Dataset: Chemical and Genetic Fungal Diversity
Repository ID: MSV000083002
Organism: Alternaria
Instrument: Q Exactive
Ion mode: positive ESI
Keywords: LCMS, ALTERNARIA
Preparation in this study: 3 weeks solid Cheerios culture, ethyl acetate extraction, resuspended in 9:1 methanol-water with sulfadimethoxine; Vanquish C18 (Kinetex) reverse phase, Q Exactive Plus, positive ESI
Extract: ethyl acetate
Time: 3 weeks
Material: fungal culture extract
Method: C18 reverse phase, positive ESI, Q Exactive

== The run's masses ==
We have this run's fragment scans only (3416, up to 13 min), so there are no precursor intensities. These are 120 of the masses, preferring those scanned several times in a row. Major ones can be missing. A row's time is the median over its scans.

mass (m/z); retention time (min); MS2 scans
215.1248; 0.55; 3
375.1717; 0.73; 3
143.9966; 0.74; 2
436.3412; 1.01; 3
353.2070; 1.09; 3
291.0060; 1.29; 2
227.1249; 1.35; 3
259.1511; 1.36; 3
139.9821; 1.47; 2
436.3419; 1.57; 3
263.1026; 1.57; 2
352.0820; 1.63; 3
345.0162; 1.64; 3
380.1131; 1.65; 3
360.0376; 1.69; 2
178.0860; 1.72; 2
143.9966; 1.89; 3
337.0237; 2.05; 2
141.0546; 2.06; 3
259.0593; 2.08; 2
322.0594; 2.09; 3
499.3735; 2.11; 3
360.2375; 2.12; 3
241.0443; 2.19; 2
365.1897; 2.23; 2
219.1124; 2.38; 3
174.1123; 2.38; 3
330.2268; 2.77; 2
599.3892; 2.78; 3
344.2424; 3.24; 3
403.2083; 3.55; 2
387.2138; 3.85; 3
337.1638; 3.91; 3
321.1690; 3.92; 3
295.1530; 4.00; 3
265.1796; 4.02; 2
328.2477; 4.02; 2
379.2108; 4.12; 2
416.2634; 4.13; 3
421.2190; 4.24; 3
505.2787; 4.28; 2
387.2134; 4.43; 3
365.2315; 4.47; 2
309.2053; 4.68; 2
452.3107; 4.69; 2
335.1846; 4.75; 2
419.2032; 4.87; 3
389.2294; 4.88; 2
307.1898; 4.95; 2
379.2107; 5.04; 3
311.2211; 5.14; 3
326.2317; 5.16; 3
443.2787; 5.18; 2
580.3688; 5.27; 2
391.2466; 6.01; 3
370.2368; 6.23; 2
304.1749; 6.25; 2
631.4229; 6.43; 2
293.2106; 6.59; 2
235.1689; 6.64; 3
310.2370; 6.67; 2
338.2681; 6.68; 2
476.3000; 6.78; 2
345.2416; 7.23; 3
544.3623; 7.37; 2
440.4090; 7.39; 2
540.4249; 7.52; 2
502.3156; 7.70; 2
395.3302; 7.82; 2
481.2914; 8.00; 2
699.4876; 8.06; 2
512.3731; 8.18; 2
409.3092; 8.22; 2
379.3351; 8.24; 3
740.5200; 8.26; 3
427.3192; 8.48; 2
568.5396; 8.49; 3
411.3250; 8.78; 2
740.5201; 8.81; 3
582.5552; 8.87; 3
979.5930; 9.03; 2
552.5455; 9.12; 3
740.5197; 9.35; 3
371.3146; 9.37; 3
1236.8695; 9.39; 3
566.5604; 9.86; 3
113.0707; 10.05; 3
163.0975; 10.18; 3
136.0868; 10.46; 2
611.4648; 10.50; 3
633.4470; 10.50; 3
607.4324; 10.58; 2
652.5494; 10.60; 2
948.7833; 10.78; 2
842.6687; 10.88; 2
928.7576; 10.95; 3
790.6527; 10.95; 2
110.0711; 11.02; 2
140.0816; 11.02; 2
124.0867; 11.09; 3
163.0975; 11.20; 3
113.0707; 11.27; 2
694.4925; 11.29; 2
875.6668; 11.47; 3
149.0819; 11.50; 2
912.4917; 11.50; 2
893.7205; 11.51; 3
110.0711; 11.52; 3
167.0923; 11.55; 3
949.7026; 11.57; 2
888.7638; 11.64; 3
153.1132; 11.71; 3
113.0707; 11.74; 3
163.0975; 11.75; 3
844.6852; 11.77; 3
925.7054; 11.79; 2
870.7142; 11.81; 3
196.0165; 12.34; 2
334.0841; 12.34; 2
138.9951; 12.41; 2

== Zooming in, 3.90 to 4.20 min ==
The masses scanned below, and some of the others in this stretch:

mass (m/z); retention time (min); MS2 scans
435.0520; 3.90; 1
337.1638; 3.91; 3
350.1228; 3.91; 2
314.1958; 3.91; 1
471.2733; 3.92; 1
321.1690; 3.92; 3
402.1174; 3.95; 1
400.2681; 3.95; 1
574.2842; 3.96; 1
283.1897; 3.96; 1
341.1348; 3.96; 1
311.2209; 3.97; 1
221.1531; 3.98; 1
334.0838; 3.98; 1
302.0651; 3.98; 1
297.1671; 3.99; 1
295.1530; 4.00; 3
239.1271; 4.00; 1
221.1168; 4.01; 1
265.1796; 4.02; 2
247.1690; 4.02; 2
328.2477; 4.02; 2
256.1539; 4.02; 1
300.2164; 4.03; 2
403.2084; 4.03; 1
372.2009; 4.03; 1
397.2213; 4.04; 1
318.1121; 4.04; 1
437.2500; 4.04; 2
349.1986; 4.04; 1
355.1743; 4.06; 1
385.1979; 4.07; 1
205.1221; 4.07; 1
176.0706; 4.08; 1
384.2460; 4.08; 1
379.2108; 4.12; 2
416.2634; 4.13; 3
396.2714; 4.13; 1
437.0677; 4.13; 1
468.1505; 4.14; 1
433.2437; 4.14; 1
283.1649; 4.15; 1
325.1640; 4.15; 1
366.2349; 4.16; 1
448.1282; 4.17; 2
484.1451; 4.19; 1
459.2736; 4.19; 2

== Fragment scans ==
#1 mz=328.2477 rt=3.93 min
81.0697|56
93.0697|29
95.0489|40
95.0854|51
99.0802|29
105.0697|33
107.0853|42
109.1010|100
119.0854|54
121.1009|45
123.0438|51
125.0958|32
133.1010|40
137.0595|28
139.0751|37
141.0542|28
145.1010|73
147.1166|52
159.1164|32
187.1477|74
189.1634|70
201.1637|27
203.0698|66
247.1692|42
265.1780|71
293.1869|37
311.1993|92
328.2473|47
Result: Best ion formula, uncertain: C18H34NO4+.
Peak assignments:
  81.0697 C6H9+
  93.0697 C7H9+
  95.0489 C6H7O+
  95.0854 C7H11+
  99.0802 C6H11O+
  105.0697 C8H9+
  107.0853 C8H11+
  109.1010 C8H13+
  119.0854 C9H11+
  123.0438 C7H7O2+
  125.0958 C8H13O+
  133.1010 C10H13+
  137.0595 C8H9O2+
  139.0751 C8H11O2+
  141.0542 C7H9O3+
  145.1010 C11H13+
  147.1166 C11H15+
  159.1164 C12H15+
  201.1637 C15H21+
  247.1692 C16H23O2+
  328.2473 C18H34NO4+ precursor

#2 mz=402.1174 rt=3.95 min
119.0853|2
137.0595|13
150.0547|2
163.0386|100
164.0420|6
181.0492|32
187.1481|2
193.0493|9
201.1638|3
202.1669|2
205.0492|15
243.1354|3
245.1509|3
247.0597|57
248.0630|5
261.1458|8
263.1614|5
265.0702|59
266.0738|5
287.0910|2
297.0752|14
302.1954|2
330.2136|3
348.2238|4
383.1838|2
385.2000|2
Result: Best ion formula, uncertain: C20H20NO8+.
Peak assignments:
  137.0595 C8H9O2+
  163.0386 C9H7O3+
  181.0492 C9H9O4+
  193.0493 C10H9O4+
  205.0492 C11H9O4+
  247.0597 C13H11O5+
  265.0702 C13H13O6+
  297.0752 C17H13O5+

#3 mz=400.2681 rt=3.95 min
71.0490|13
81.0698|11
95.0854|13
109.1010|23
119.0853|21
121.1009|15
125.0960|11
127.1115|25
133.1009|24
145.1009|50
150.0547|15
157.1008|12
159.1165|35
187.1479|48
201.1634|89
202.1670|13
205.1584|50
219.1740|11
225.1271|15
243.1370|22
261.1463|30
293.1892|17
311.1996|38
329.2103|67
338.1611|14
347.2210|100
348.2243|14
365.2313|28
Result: Ion C21H38NO6+, likely [M+NH4]+ of C21H34O6; structure open.
Peak assignments:
  71.0490 C4H7O+
  81.0698 C6H9+
  95.0854 C7H11+
  109.1010 C8H13+
  119.0853 C9H11+
  125.0960 C8H13O+
  127.1115 C8H15O+
  133.1009 C10H13+
  145.1009 C11H13+
  150.0547 C8H8NO2+
  157.1008 C12H13+
  159.1165 C12H15+
  187.1479 C14H19+
  201.1634 C15H21+
  205.1584 C14H21O+
  219.1740 C15H23O+
  311.1996 C21H27O2+
  329.2103 C21H29O3+
  347.2210 C21H31O4+ (loss of 2 H2O + NH3)
  365.2313 C21H33O5+ (loss of H2O + NH3)

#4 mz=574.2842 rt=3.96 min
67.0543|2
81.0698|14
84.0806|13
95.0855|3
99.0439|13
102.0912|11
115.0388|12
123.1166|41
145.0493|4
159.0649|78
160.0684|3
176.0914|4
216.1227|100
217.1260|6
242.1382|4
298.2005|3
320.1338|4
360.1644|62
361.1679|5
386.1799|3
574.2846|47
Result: Best ion formula, uncertain: C27H44NO12+.
Peak assignments:
  81.0698 C6H9+
  84.0806 C5H10N+
  99.0439 C5H7O2+
  102.0912 C5H12NO+
  115.0388 C5H7O3+
  123.1166 C9H15+
  145.0493 C6H9O4+
  159.0649 C7H11O4+
  216.1227 C10H18NO4+
  242.1382 C12H20NO4+
  360.1644 C16H26NO8+
  574.2846 C27H44NO12+ precursor

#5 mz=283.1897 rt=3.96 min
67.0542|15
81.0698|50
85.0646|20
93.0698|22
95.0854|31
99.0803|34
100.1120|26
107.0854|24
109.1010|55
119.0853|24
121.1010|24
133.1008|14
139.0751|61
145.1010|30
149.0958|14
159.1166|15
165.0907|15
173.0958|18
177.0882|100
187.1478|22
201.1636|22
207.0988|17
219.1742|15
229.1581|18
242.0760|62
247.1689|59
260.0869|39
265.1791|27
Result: Mass differences fit H2O to 265.1791, 2 H2O to 247.1689, 3 H2O to 229.1581, CH2O2 + H2O to 219.1742. By mass alone: 149.0958 C10H13O+, 133.1008 C10H13+, 119.0853 C9H11+, 109.1010 C8H13+, 107.0854 C8H11+, 100.1120 C6H14N+, 99.0803 C6H11O+, 95.0854 C7H11+, 93.0698 C7H9+, 85.0646 C5H9O+, 81.0698 C6H9+, 67.0542 C5H7+.

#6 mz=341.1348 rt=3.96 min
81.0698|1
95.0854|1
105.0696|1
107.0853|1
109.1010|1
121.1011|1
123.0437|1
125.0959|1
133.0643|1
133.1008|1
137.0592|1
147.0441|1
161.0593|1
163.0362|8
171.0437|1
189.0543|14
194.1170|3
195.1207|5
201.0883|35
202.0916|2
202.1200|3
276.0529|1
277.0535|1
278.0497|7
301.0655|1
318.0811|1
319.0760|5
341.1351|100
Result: Ion C18H22NaO5+, likely [M+Na]+ of C18H22O5; structure open. This ion alone may not settle the call.
Peak assignments:
  161.0593 C10H9O2+
  163.0362 C7H8NaO3+
  189.0543 C11H9O3+
  201.0883 C11H14NaO2+
  341.1351 C18H22NaO5+ precursor

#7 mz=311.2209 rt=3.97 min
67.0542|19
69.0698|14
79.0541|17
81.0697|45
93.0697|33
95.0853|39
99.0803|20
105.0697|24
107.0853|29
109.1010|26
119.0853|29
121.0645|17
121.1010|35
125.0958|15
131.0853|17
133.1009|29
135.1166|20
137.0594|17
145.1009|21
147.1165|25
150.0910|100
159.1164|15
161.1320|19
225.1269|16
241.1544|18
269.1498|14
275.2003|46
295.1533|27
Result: Composition C18H31O4+; not identified further.
Peak assignments:
  67.0542 C5H7+
  69.0698 C5H9+
  79.0541 C6H7+
  81.0697 C6H9+
  93.0697 C7H9+
  95.0853 C7H11+
  99.0803 C6H11O+
  105.0697 C8H9+
  107.0853 C8H11+
  109.1010 C8H13+
  119.0853 C9H11+
  121.0645 C8H9O+
  125.0958 C8H13O+
  131.0853 C10H11+
  133.1009 C10H13+
  135.1166 C10H15+
  137.0594 C8H9O2+
  145.1009 C11H13+
  147.1165 C11H15+
  159.1164 C12H15+
  161.1320 C12H17+
  275.2003 C18H27O2+ (loss of 2 H2O)

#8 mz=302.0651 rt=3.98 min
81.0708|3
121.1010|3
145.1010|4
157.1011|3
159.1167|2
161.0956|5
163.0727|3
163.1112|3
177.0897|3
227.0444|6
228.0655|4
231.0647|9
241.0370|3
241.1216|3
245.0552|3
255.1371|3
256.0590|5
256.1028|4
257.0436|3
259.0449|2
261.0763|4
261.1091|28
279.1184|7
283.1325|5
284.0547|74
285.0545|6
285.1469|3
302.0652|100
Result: Ion C15H12NO6+, likely [M+H]+ of C15H11NO6; structure open.
Peak assignments:
  228.0655 C13H10NO3+ (loss of C2H2O3)
  231.0647 C13H11O4+ (loss of C2HNO2)
  256.0590 C14H10NO4+ (loss of CH2O2)
  284.0547 C15H10NO5+ (loss of H2O)
  302.0652 C15H12NO6+ precursor

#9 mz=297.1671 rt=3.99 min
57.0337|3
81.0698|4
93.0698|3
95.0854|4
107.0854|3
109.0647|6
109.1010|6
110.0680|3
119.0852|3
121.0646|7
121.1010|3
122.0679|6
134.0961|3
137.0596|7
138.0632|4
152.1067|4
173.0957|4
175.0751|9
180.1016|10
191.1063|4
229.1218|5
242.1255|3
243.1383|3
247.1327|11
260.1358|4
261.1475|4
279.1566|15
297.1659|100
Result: Composition C14H26NaO5+; not identified further. This ion alone may not settle the call.
Peak assignments:
  57.0337 C3H5O+
  81.0698 C6H9+
  93.0698 C7H9+
  95.0854 C7H11+
  107.0854 C8H11+
  109.0647 C7H9O+
  109.1010 C8H13+
  119.0852 C9H11+
  121.0646 C8H9O+
  137.0596 C8H9O2+
  173.0957 C12H13O+
  191.1063 C12H15O2+
  279.1566 C14H24NaO4+ (loss of H2O)
  297.1659 C14H26NaO5+ precursor

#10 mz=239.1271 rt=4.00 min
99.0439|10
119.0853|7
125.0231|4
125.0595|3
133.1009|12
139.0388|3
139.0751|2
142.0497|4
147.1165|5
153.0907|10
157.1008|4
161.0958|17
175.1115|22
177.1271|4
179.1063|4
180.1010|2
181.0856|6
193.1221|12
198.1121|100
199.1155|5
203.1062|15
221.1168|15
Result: Ion C13H19O4+, likely [M+H]+ of C13H18O4; structure open. Much of the strong signal is not assigned to this ion.

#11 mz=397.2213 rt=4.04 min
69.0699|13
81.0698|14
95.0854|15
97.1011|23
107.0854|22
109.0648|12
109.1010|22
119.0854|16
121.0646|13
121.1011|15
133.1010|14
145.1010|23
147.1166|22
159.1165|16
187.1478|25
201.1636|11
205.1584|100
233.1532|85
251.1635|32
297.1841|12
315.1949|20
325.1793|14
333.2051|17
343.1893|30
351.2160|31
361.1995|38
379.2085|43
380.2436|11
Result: Ion C21H33O7+, likely [M+H]+ of C21H32O7; structure open.
Peak assignments:
  69.0699 C5H9+
  81.0698 C6H9+
  95.0854 C7H11+
  97.1011 C7H13+
  107.0854 C8H11+
  109.0648 C7H9O+
  109.1010 C8H13+
  119.0854 C9H11+
  121.0646 C8H9O+
  133.1010 C10H13+
  145.1010 C11H13+
  147.1166 C11H15+
  159.1165 C12H15+
  187.1478 C14H19+
  201.1636 C15H21+
  205.1584 C14H21O+
  233.1532 C15H21O2+
  251.1635 C15H23O3+
  297.1841 C20H25O2+
  315.1949 C20H27O3+
  325.1793 C21H25O3+
  333.2051 C20H29O4+ (loss of CH2O2 + H2O)
  343.1893 C21H27O4+ (loss of 3 H2O)
  351.2160 C20H31O5+ (loss of CH2O2)
  361.1995 C21H29O5+ (loss of 2 H2O)

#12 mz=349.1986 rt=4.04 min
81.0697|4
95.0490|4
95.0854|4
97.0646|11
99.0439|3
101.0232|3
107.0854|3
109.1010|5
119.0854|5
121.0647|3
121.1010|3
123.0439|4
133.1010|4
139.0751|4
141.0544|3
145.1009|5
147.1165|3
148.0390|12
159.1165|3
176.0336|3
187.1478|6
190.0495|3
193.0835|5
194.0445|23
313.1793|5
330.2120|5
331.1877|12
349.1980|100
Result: Best ion formula, uncertain: C18H30NaO5+. A better scan would help confirm this.
Peak assignments:
  81.0697 C6H9+
  95.0490 C6H7O+
  95.0854 C7H11+
  97.0646 C6H9O+
  99.0439 C5H7O2+
  101.0232 C4H5O3+
  107.0854 C8H11+
  109.1010 C8H13+
  119.0854 C9H11+
  121.0647 C8H9O+
  123.0439 C7H7O2+
  133.1010 C10H13+
  139.0751 C8H11O2+
  141.0544 C7H9O3+
  145.1009 C11H13+
  147.1165 C11H15+
  159.1165 C12H15+
  187.1478 C14H19+
  193.0835 C9H14NaO3+
  331.1877 C18H28NaO4+ (loss of H2O)
  349.1980 C18H30NaO5+ precursor

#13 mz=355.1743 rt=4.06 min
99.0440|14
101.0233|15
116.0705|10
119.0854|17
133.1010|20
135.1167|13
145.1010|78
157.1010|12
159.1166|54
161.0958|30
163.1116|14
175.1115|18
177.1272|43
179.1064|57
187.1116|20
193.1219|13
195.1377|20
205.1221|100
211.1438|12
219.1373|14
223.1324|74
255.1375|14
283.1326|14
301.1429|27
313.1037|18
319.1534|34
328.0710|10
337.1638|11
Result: Ion C18H27O7+, likely [M+H]+ of C18H26O7; structure open.
Peak assignments:
  99.0440 C5H7O2+
  101.0233 C4H5O3+
  119.0854 C9H11+
  133.1010 C10H13+
  135.1167 C10H15+
  145.1010 C11H13+
  157.1010 C12H13+
  159.1166 C12H15+
  161.0958 C11H13O+
  163.1116 C11H15O+
  175.1115 C12H15O+
  177.1272 C12H17O+
  179.1064 C11H15O2+
  187.1116 C13H15O+
  193.1219 C12H17O2+
  195.1377 C12H19O2+
  205.1221 C13H17O2+
  219.1373 C14H19O2+
  223.1324 C13H19O3+
  255.1375 C17H19O2+
  283.1326 C18H19O3+
  301.1429 C18H21O4+ (loss of 3 H2O)
  319.1534 C18H23O5+ (loss of 2 H2O)
  337.1638 C18H25O6+ (loss of H2O)

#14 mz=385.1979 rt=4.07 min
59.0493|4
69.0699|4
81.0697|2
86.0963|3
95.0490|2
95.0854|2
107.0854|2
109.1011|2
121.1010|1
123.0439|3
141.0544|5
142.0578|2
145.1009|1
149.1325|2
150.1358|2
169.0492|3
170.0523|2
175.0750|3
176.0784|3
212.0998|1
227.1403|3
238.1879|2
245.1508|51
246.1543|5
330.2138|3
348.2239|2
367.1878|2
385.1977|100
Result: Ion C21H30NaO5+, likely [M+Na]+ of C21H30O5; structure open.
Peak assignments:
  59.0493 C3H7O+
  69.0699 C5H9+
  109.1011 C8H13+
  123.0439 C7H7O2+
  141.0544 C7H9O3+
  149.1325 C11H17+
  169.0492 C8H9O4+
  175.0750 C11H11O2+
  227.1403 C14H20NaO+
  245.1508 C14H22NaO2+
  385.1977 C21H30NaO5+ precursor

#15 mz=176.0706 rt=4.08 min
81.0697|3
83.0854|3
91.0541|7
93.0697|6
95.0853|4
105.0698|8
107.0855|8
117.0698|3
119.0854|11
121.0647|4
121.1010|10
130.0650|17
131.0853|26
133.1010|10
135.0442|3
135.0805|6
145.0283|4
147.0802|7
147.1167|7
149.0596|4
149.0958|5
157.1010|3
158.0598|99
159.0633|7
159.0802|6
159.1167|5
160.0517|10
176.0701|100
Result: Ion C10H10NO2+, likely [M+H]+ of C10H9NO2; structure open.
Peak assignments:
  91.0541 C7H7+ (loss of C3H3NO2)
  93.0697 C7H9+ (loss of C3HNO2)
  105.0698 C8H9+ (loss of C2HNO2)
  130.0650 C9H8N+ (loss of CH2O2)
  149.0596 C9H9O2+ (loss of HCN)
  158.0598 C10H8NO+ (loss of H2O)
  176.0701 C10H10NO2+ precursor

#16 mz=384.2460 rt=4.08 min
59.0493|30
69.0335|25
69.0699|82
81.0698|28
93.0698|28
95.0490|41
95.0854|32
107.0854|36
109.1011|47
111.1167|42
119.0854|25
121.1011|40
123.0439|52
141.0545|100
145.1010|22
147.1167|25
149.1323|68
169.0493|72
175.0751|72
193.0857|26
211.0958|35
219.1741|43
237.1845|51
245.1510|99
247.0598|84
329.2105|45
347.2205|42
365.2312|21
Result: By mass alone: 169.0493 C8H9O4+, 149.1323 C11H17+, 147.1167 C11H15+, 145.1010 C11H13+, 141.0545 C7H9O3+, 123.0439 C7H7O2+, 119.0854 C9H11+, 111.1167 C8H15+, 109.1011 C8H13+, 107.0854 C8H11+, 95.0854 C7H11+, 95.0490 C6H7O+, 93.0698 C7H9+, 81.0698 C6H9+, 69.0699 C5H9+, 69.0335 C4H5O+, 59.0493 C3H7O+.

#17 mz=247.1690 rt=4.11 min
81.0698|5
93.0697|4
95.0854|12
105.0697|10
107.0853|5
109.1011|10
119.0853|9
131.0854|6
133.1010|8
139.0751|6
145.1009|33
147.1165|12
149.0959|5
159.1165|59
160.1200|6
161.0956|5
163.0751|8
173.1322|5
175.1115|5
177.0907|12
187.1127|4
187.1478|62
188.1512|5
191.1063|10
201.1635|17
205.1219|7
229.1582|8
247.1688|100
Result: Composition C16H23O2+; not identified further.
Peak assignments:
  81.0698 C6H9+
  93.0697 C7H9+
  95.0854 C7H11+
  105.0697 C8H9+
  107.0853 C8H11+
  109.1011 C8H13+
  119.0853 C9H11+
  131.0854 C10H11+
  133.1010 C10H13+
  139.0751 C8H11O2+
  145.1009 C11H13+
  147.1165 C11H15+
  149.0959 C10H13O+ (loss of C6H10O)
  159.1165 C12H15+ (loss of C4H8O2)
  161.0956 C11H13O+ (loss of C5H10O)
  163.0751 C10H11O2+ (loss of C6H12)
  173.1322 C13H17+ (loss of C3H6O2)
  175.1115 C12H15O+ (loss of C4H8O)
  177.0907 C11H13O2+ (loss of C5H10)
  187.1478 C14H19+ (loss of C2H4O2)
  191.1063 C12H15O2+ (loss of C4H8)
  201.1635 C15H21+ (loss of CH2O2)
  205.1219 C13H17O2+ (loss of C3H6)
  229.1582 C16H21O+ (loss of H2O)
  247.1688 C16H23O2+ precursor

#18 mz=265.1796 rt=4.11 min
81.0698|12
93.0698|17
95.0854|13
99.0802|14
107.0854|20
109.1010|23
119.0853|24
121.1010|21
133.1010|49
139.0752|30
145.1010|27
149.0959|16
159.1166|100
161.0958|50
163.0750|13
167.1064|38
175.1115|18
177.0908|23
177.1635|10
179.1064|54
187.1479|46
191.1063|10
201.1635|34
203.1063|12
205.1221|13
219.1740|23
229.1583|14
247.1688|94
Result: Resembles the [M+H]+ spectrum of 9a-hydroxy-3,4a,5-trimethyl-5,6,7,8,8a,9-hexahydro-4H-benzo[f][1]benzofuran-2-one (CC1=C2CC3(C)C(C)CCCC3CC2(O)OC1=O, m/z 251.1642); the precursor differs by +CH2. So [M+H]+ of C16H24O3. The scaffold is a hypothesis.
Peak assignments:
  81.0698 C6H9+
  93.0698 C7H9+
  95.0854 C7H11+
  107.0854 C8H11+
  109.1010 C8H13+
  119.0853 C9H11+
  133.1010 C10H13+
  145.1010 C11H13+
  149.0959 C10H13O+
  159.1166 C12H15+
  161.0958 C11H13O+
  163.0750 C10H11O2+
  177.0908 C11H13O2+ (loss of C5H12O)
  177.1635 C13H21+ (loss of C3H4O3)
  179.1064 C11H15O2+ (loss of C5H10O)
  187.1479 C14H19+ (loss of C2H6O3)
  191.1063 C12H15O2+ (loss of C4H10O)
  201.1635 C15H21+ (loss of CH2O2 + H2O)
  205.1221 C13H17O2+ (loss of C3H8O)
  219.1740 C15H23O+ (loss of CH2O2)
  229.1583 C16H21O+ (loss of 2 H2O)
  247.1688 C16H23O2+ (loss of H2O)

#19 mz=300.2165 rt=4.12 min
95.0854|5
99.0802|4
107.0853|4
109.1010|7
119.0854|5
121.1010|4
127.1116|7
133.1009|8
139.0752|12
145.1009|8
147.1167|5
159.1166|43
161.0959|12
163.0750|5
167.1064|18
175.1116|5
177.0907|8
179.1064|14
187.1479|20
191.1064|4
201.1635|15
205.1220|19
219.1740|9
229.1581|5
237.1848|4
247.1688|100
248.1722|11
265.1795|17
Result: Ion C16H30NO4+, likely [M+NH4]+ of C16H26O4; structure open.
Peak assignments:
  95.0854 C7H11+
  107.0853 C8H11+
  109.1010 C8H13+
  119.0854 C9H11+
  127.1116 C8H15O+
  133.1009 C10H13+
  139.0752 C8H11O2+
  145.1009 C11H13+
  147.1167 C11H15+
  159.1166 C12H15+
  161.0959 C11H13O+
  163.0750 C10H11O2+
  167.1064 C10H15O2+
  187.1479 C14H19+
  201.1635 C15H21+
  205.1220 C13H17O2+
  219.1740 C15H23O+
  229.1581 C16H21O+
  247.1688 C16H23O2+ (loss of 2 H2O + NH3)
  265.1795 C16H25O3+ (loss of H2O + NH3)
Ranked candidates for C16H26O4 [M+NH4]+:
  CC12CCC3C(C)(C)C(O)CC(O)C3(C)C1CC(=O)O2: 0.11
  CC12CC(O)C3C(C)(C)C(O)CCC3(C)C1CC(=O)O2: 0.06
  something else: 0.83

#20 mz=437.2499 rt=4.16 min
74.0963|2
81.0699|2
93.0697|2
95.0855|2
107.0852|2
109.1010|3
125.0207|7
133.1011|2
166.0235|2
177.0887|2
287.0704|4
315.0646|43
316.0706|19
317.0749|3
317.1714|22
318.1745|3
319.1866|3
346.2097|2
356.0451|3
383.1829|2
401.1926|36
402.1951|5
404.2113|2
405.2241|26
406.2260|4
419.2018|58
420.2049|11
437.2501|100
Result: Best ion formula, uncertain: C22H38NaO7+. This ion alone may not settle the call.

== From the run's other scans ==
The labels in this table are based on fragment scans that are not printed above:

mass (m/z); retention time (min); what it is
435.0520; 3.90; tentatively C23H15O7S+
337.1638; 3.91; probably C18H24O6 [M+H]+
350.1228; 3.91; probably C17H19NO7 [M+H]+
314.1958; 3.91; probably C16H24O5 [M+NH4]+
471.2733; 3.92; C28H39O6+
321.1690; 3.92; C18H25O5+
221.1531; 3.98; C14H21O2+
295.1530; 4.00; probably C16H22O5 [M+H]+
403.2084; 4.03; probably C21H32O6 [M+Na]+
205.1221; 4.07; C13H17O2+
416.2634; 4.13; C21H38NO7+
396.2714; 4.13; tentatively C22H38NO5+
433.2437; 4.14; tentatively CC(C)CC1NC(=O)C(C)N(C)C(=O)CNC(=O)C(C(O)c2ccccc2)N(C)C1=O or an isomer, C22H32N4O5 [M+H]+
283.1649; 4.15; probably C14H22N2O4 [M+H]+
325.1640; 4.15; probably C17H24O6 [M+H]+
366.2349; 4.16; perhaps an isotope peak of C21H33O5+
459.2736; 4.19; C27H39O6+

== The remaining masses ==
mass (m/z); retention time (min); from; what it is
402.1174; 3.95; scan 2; tentatively C20H20NO8+
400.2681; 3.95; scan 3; probably C21H34O6 [M+NH4]+
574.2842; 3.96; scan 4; tentatively C27H44NO12+
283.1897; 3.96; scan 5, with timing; probably [M+H]+ of the molecule that gives 300.2164 (C16H26O4)
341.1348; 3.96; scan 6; probably C18H22O5 [M+Na]+
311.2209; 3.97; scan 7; C18H31O4+
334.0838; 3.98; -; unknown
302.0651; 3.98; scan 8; probably C15H11NO6 [M+H]+
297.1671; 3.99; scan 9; probably C14H26NaO5+
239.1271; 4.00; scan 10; probably C13H18O4 [M+H]+ (the spectrum may be mixed)
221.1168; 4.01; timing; probably [M+H-H2O]+ of the molecule that gives 239.1271 (C13H18O4)
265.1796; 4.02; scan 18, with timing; probably [M+H-H2O]+ of the molecule that gives 300.2164 (C16H26O4)
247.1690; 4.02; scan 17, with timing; probably [M+H-2H2O]+ of the molecule that gives 300.2164 (C16H26O4)
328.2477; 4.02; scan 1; tentatively C18H34NO4+
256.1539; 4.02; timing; probably [M+NH4]+ of the molecule that gives 239.1271 (C13H18O4)
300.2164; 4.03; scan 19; probably C16H26O4 [M+NH4]+
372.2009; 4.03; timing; probably [M+NH4]+ of the molecule that gives 355.1743 (C18H26O7)
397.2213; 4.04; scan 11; probably C21H32O7 [M+H]+
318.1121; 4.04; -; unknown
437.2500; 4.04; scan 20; tentatively C22H38NaO7+
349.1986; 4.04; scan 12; tentatively C18H30NaO5+
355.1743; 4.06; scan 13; probably C18H26O7 [M+H]+
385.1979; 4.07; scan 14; probably C21H30O5 [M+Na]+
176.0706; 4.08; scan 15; probably C10H9NO2 [M+H]+
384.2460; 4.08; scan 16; unknown
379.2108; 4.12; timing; probably [M+H-H2O]+ of the molecule that gives 397.2213 (C21H32O7)
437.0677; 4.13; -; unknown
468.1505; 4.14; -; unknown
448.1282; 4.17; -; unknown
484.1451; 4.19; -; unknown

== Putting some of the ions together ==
- At 4.00 min, 3 masses probably come from one molecule, C13H18O4: 239.1271 [M+H]+, 256.1539 [M+NH4]+ and 221.1168 [M+H-H2O]+.
- At 4.03 min, 4 masses probably come from one molecule, C16H26O4: 300.2164 [M+NH4]+, 283.1897 [M+H]+, 265.1796 [M+H-H2O]+ and 247.1690 [M+H-2H2O]+.
- At 4.04 min, 2 masses probably come from one molecule, C21H32O7: 397.2213 [M+H]+ and 379.2108 [M+H-H2O]+.
- At 4.06 min, 2 masses probably come from one molecule, C18H26O7: 355.1743 [M+H]+ and 372.2009 [M+NH4]+.